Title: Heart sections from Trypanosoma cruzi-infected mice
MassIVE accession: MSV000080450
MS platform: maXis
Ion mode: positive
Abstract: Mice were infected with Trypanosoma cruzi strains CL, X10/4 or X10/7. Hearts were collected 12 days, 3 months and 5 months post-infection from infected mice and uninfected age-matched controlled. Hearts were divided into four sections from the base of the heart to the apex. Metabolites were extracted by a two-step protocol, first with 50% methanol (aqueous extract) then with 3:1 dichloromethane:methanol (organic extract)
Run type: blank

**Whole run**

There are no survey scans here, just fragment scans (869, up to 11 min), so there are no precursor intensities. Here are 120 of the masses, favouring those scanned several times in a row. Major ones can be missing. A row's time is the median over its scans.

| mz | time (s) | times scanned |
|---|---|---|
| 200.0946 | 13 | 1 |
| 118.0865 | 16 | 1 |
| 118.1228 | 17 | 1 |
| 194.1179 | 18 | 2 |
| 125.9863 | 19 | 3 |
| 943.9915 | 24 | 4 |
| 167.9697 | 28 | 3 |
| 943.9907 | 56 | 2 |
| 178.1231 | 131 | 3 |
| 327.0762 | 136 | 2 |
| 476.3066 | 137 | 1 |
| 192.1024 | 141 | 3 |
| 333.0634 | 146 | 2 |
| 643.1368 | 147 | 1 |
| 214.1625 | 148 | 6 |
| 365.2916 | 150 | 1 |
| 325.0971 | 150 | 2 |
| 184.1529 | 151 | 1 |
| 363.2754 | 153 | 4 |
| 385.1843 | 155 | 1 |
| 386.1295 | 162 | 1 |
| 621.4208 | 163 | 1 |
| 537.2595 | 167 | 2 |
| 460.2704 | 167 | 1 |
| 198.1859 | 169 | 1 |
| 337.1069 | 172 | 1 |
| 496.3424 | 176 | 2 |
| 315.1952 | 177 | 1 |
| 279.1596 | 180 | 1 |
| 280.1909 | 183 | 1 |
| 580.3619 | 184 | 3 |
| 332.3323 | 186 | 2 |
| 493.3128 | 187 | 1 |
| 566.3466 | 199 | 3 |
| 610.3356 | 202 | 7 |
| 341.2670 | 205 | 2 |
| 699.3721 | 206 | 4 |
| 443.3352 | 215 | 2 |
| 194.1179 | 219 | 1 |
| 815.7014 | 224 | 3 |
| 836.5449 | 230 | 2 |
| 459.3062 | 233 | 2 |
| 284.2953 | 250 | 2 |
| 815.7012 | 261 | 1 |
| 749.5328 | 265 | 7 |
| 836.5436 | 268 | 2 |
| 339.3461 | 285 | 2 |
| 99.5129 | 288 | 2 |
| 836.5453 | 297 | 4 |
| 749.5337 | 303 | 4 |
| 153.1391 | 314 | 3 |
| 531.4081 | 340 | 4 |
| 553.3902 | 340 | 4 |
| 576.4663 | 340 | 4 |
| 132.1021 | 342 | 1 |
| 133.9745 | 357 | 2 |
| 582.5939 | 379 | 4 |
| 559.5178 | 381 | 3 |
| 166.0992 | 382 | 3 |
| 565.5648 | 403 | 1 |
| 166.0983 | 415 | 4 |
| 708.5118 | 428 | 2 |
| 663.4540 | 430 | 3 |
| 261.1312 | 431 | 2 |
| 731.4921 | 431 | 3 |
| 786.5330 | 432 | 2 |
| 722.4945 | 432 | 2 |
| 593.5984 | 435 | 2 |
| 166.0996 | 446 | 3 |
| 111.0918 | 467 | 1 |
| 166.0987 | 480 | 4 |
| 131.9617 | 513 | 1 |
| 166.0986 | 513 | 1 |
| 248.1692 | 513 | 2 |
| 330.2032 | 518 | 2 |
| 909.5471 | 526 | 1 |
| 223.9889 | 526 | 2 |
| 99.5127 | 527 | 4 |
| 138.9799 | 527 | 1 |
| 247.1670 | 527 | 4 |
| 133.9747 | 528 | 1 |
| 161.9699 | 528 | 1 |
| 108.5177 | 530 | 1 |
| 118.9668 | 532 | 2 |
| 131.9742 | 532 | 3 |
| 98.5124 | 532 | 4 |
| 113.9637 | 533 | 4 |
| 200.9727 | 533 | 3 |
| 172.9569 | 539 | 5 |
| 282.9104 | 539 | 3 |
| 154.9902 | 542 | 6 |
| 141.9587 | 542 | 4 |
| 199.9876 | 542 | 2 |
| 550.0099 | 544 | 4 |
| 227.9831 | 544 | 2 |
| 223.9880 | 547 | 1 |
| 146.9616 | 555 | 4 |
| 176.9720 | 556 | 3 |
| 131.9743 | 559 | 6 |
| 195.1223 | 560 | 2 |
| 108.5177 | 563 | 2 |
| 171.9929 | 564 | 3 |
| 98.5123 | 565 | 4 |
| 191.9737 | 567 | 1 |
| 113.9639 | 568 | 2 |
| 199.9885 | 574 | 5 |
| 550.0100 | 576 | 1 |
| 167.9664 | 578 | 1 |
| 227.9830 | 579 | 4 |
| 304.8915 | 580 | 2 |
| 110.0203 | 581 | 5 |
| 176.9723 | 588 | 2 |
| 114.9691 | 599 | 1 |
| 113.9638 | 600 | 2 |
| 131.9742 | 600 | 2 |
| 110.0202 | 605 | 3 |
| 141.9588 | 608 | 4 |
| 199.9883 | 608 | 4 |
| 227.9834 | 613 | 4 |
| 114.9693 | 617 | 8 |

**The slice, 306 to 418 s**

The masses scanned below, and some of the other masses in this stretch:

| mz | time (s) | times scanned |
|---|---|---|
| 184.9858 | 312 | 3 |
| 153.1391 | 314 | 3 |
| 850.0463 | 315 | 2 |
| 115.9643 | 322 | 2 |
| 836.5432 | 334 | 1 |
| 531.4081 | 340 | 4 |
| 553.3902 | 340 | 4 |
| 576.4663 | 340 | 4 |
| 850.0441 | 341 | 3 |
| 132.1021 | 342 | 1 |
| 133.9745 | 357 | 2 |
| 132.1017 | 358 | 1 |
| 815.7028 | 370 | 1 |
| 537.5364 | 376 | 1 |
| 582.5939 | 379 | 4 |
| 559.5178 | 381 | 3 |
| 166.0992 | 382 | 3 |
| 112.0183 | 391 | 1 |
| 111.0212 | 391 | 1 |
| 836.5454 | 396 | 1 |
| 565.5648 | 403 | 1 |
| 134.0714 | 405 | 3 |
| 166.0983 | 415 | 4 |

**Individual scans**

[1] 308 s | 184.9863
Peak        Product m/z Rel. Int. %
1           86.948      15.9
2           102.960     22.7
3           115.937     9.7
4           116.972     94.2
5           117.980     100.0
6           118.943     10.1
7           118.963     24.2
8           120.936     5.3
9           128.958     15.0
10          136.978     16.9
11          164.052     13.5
Likely inorganic or metal-containing ion. (p = 0.80)

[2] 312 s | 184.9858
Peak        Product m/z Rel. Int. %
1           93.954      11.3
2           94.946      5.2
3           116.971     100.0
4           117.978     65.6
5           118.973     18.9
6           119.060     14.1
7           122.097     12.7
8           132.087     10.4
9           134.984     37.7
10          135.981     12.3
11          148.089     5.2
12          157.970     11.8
Likely inorganic or metal-containing ion. A better scan would help confirm this. (p = 0.78)

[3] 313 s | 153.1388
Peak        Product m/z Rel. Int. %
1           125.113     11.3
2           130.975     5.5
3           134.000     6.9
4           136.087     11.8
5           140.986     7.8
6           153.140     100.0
Tentative composition C9H17N2+. A better scan would help confirm this.

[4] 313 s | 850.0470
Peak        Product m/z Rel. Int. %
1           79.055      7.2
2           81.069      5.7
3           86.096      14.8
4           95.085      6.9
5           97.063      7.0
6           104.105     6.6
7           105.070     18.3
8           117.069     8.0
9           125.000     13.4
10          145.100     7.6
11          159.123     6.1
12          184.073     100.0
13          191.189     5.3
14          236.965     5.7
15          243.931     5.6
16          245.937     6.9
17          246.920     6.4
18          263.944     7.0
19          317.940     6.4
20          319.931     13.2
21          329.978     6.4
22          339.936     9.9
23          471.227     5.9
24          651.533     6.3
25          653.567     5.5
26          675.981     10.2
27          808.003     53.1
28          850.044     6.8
Losses from the precursor: C3H6 to 808.003.

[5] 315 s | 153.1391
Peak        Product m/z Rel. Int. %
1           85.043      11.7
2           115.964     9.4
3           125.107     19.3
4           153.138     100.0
Losses from the precursor: C2H4 to 125.107. Composition C9H17N2+; not identified further.

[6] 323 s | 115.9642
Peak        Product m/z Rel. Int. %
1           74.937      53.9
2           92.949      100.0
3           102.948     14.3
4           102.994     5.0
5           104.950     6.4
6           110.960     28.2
Likely inorganic or metal-containing ion. (p = 0.80)

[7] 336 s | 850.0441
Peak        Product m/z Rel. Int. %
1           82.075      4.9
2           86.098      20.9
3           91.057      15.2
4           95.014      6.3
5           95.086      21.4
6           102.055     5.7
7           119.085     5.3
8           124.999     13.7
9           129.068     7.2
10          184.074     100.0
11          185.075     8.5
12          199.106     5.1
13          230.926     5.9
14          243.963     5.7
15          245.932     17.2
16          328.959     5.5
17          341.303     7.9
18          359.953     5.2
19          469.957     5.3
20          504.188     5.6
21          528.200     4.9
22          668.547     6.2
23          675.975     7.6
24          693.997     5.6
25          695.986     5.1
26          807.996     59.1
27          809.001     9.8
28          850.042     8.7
Losses from the precursor: C3H6 to 807.996.

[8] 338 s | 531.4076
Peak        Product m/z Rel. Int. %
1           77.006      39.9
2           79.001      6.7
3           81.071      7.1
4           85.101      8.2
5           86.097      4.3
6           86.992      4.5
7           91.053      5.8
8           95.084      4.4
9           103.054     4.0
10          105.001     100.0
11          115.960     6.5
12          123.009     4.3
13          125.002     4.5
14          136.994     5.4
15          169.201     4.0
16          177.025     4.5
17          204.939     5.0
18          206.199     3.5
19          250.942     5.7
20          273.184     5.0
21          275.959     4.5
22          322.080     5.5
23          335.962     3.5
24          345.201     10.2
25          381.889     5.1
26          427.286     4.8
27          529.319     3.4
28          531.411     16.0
Assigned ions: 105.001 C3H5O2S+, 85.101 C6H13+, 77.006 C2H5OS+. C30H59O5S+; most likely C30H58O5S as [M+H]+. No structure assigned. (p = 0.83).
Structure candidates for C30H58O5S [M+H]+, most likely first:
- Didodecyl 3,3'-sulphinylbispropionate, CCCCCCCCCCCCOC(=O)CC[S+]([O-])CCC(=O)OCCCCCCCCCCCC (0.29)
- CCCCCCCCCCCCOC(=O)CCSCC(O)C(=O)OCCCCCCCCCCCC (0.08)
- something else (0.63)

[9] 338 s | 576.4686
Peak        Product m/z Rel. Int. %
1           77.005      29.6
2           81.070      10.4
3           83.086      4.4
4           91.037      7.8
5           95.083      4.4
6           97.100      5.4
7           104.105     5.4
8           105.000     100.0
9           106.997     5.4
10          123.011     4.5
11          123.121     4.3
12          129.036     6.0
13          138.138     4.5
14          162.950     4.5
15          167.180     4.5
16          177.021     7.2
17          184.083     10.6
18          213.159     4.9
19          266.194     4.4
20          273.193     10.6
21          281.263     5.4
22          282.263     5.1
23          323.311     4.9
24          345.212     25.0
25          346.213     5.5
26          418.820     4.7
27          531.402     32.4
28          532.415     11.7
C32H66NO5S+; most likely C32H62O5S as [M+NH4]+. No structure assigned. A better scan would help confirm this. (p = 0.74)

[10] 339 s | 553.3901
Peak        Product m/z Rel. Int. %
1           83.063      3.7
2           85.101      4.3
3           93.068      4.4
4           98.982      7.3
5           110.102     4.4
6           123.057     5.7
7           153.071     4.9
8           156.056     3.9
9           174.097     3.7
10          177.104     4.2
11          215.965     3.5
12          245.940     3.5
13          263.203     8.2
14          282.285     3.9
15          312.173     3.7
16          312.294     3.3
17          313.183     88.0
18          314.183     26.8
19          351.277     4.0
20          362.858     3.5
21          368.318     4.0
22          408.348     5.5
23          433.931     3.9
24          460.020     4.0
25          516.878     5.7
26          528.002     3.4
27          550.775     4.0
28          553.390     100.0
Elutes with scan 8, and the two masses fit one molecule, C30H58O5S, as [M+H]+ there and [M+Na]+ here. So this ion is probably C30H58NaO5S+.
Structure candidates for C30H58O5S [M+Na]+, most likely first:
- Didodecyl 3,3'-sulphinylbispropionate, CCCCCCCCCCCCOC(=O)CC[S+]([O-])CCC(=O)OCCCCCCCCCCCC (0.24)
- something else (0.76)

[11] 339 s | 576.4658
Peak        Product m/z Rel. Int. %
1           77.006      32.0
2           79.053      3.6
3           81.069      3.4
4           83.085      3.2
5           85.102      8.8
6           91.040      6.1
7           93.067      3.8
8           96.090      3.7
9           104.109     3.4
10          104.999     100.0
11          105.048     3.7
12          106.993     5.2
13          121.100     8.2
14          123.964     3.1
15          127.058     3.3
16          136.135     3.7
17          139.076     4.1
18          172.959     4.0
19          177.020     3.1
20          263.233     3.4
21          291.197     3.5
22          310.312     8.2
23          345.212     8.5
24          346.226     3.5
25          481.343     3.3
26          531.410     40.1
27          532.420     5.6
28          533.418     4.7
Losses from the precursor: C2H7N to 531.410. Tentative composition C32H66NO5S+. (p = 0.82).
Structure candidates for C32H62O5S [M+NH4]+, most likely first:
- dibutyl 2-(1-octadecoxyethylsulfanyl)butanedioate, CCCCCCCCCCCCCCCCCCOC(C)SC(CC(=O)OCCCC)C(=O)OCCCC (0.14)
- something else (0.86)

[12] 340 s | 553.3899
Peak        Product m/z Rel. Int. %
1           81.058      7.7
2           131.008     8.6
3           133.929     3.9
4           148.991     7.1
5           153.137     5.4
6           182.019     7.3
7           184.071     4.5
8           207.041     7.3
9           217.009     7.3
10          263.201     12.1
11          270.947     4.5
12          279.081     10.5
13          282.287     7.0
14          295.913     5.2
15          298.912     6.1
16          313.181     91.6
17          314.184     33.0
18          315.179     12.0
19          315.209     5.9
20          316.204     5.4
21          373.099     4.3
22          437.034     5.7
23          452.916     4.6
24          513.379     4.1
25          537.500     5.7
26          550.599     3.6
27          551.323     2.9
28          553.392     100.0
Comes out with scan 8, and the two masses fit one molecule, C30H58O5S, as [M+H]+ there and [M+Na]+ here. So this ion is probably C30H58NaO5S+.
Structure candidates for C30H58O5S [M+Na]+, most likely first:
- Didodecyl 3,3'-sulphinylbispropionate, CCCCCCCCCCCCOC(=O)CC[S+]([O-])CCC(=O)OCCCCCCCCCCCC (0.24)
- something else (0.76)

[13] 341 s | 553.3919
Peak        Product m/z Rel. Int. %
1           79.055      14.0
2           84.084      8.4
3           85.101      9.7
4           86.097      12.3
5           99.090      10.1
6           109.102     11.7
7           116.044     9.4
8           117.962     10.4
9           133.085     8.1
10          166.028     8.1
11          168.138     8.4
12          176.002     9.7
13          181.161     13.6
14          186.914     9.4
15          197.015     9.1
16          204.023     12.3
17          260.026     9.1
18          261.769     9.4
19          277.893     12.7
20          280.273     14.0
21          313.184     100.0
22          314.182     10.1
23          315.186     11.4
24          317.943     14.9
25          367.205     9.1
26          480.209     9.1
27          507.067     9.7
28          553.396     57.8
Comes out with scan 8, and the two masses fit one molecule, C30H58O5S, as [M+H]+ there and [M+Na]+ here. Without that clue: Unknown.

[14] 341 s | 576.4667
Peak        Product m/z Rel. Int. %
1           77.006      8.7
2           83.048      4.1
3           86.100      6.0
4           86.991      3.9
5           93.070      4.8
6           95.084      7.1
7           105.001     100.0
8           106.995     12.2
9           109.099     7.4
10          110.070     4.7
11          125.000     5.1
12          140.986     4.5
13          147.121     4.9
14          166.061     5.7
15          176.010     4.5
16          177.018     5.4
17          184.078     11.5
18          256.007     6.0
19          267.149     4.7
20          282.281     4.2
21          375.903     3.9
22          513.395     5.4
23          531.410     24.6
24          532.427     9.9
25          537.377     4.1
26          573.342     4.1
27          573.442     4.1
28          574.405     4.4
Losses from the precursor: C2H7N to 531.410. Fragments: 531.410 C30H59O5S+, 513.395 C30H57O4S+, 184.078 C9H14NOS+, 147.121 C8H19S+, 105.001 C3H5O2S+, 77.006 C2H5OS+. Tentative composition C32H66NO5S+. (p = 0.51).
Structure candidates for C32H62O5S [M+NH4]+, most likely first:
- dibutyl 2-(1-octadecoxyethylsulfanyl)butanedioate, CCCCCCCCCCCCCCCCCCOC(C)SC(CC(=O)OCCCC)C(=O)OCCCC (0.14)
- something else (0.86)

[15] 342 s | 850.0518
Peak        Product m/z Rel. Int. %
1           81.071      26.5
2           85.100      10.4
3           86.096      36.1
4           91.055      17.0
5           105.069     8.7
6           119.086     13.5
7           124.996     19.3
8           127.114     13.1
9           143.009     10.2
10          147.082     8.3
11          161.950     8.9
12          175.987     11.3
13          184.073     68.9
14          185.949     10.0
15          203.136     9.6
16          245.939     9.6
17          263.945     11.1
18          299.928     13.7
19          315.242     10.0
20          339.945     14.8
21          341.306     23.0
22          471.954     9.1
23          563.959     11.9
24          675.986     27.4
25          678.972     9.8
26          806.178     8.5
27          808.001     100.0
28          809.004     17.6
Losses from the precursor: C3H6 to 808.001.

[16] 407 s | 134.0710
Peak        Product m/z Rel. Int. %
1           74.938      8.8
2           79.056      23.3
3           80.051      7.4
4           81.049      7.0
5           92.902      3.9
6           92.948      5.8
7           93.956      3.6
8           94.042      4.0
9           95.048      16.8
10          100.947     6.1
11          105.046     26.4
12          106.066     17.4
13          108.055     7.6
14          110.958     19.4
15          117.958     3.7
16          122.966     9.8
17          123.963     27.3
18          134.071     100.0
Peaks explained: 105.046 C6H5N2+, 79.056 C6H7+. C7H8N3+; most likely C7H7N3 as [M+H]+. No structure assigned.

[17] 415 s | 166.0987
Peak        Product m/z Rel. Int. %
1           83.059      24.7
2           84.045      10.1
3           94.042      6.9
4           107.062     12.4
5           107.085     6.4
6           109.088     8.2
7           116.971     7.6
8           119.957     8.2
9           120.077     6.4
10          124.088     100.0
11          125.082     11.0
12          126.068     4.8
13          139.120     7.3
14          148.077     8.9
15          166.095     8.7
Losses from the precursor: C2H2O to 124.088. Assigned ions: 124.088 C6H10N3+, 83.059 C4H7N2+. Tentative composition C8H12N3O+. (p = 0.64)

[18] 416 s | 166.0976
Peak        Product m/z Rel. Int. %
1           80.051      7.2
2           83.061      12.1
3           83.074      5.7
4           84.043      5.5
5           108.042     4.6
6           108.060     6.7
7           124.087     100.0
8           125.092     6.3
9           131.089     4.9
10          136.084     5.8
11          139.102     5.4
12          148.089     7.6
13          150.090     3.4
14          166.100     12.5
Assigned product ions: 148.089 C8H10N3+, 124.087 C6H10N3+, 84.043 C4H6NO+, 83.061 C4H7N2+, 80.051 C5H6N+. C8H12N3O+; most likely C8H11N3O as [M+H]+. No structure assigned. (p = 0.94).
Structure candidates for C8H11N3O [M+H]+, most likely first:
- N-(4,6-dimethylpyrimidin-2-yl)acetamide, CC(=O)Nc1nc(C)cc(C)n1 (0.05)
- N-(2,5-dimethylpyrimidin-4-yl)acetamide, CC(=O)Nc1nc(C)ncc1C (in silico) (0.05)
- something else (0.90)

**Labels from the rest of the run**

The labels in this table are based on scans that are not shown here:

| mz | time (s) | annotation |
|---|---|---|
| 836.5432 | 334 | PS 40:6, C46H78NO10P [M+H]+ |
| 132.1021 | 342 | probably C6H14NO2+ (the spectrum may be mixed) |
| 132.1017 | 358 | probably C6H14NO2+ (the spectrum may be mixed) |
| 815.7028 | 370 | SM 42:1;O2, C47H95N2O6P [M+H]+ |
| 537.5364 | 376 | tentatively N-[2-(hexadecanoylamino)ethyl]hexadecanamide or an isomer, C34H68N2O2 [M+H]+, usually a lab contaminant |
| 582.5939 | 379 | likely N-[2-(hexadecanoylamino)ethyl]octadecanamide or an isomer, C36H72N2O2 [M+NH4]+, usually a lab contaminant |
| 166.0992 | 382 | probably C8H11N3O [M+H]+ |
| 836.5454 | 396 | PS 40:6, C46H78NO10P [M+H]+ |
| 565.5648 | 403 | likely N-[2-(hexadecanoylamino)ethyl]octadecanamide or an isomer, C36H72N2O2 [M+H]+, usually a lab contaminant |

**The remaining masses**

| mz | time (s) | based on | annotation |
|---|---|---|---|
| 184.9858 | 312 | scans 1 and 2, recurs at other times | probably an inorganic or metal-containing ion (perhaps background, or a peak's tail) |
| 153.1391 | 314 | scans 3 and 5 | tentatively C9H17N2+ |
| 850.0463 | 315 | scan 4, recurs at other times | unlabelled (perhaps background, or a peak's tail) |
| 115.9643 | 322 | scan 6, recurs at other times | probably an inorganic or metal-containing ion (perhaps background, or a peak's tail) |
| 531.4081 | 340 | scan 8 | probably C30H58O5S [M+H]+ |
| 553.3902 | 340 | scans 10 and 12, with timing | probably [M+Na]+ of the molecule that gives 531.4081 (C30H58O5S) |
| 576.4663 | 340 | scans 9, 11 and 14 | probably C32H62O5S [M+NH4]+ |
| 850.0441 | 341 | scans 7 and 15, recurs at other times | unlabelled (perhaps background, or a peak's tail) |
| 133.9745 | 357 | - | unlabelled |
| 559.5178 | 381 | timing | probably [M+Na]+ of the molecule that gives 537.5364 (tentatively N-[2-(hexadecanoylamino)ethyl]hexadecanamide or an isomer), usually a lab contaminant |
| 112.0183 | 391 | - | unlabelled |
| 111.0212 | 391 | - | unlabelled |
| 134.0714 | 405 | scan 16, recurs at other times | probably C7H7N3 [M+H]+ (perhaps background, or a peak's tail) |
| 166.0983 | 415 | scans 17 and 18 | probably C8H11N3O [M+H]+ |

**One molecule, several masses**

- At 340 s, 2 masses probably come from one molecule, C30H58O5S: 531.4081 [M+H]+ and 553.3902 [M+Na]+.
- At 376 s, 2 masses probably come from one molecule, tentatively N-[2-(hexadecanoylamino)ethyl]hexadecanamide or an isomer (C34H68N2O2), usually a lab contaminant: 537.5364 [M+H]+ and 559.5178 [M+Na]+.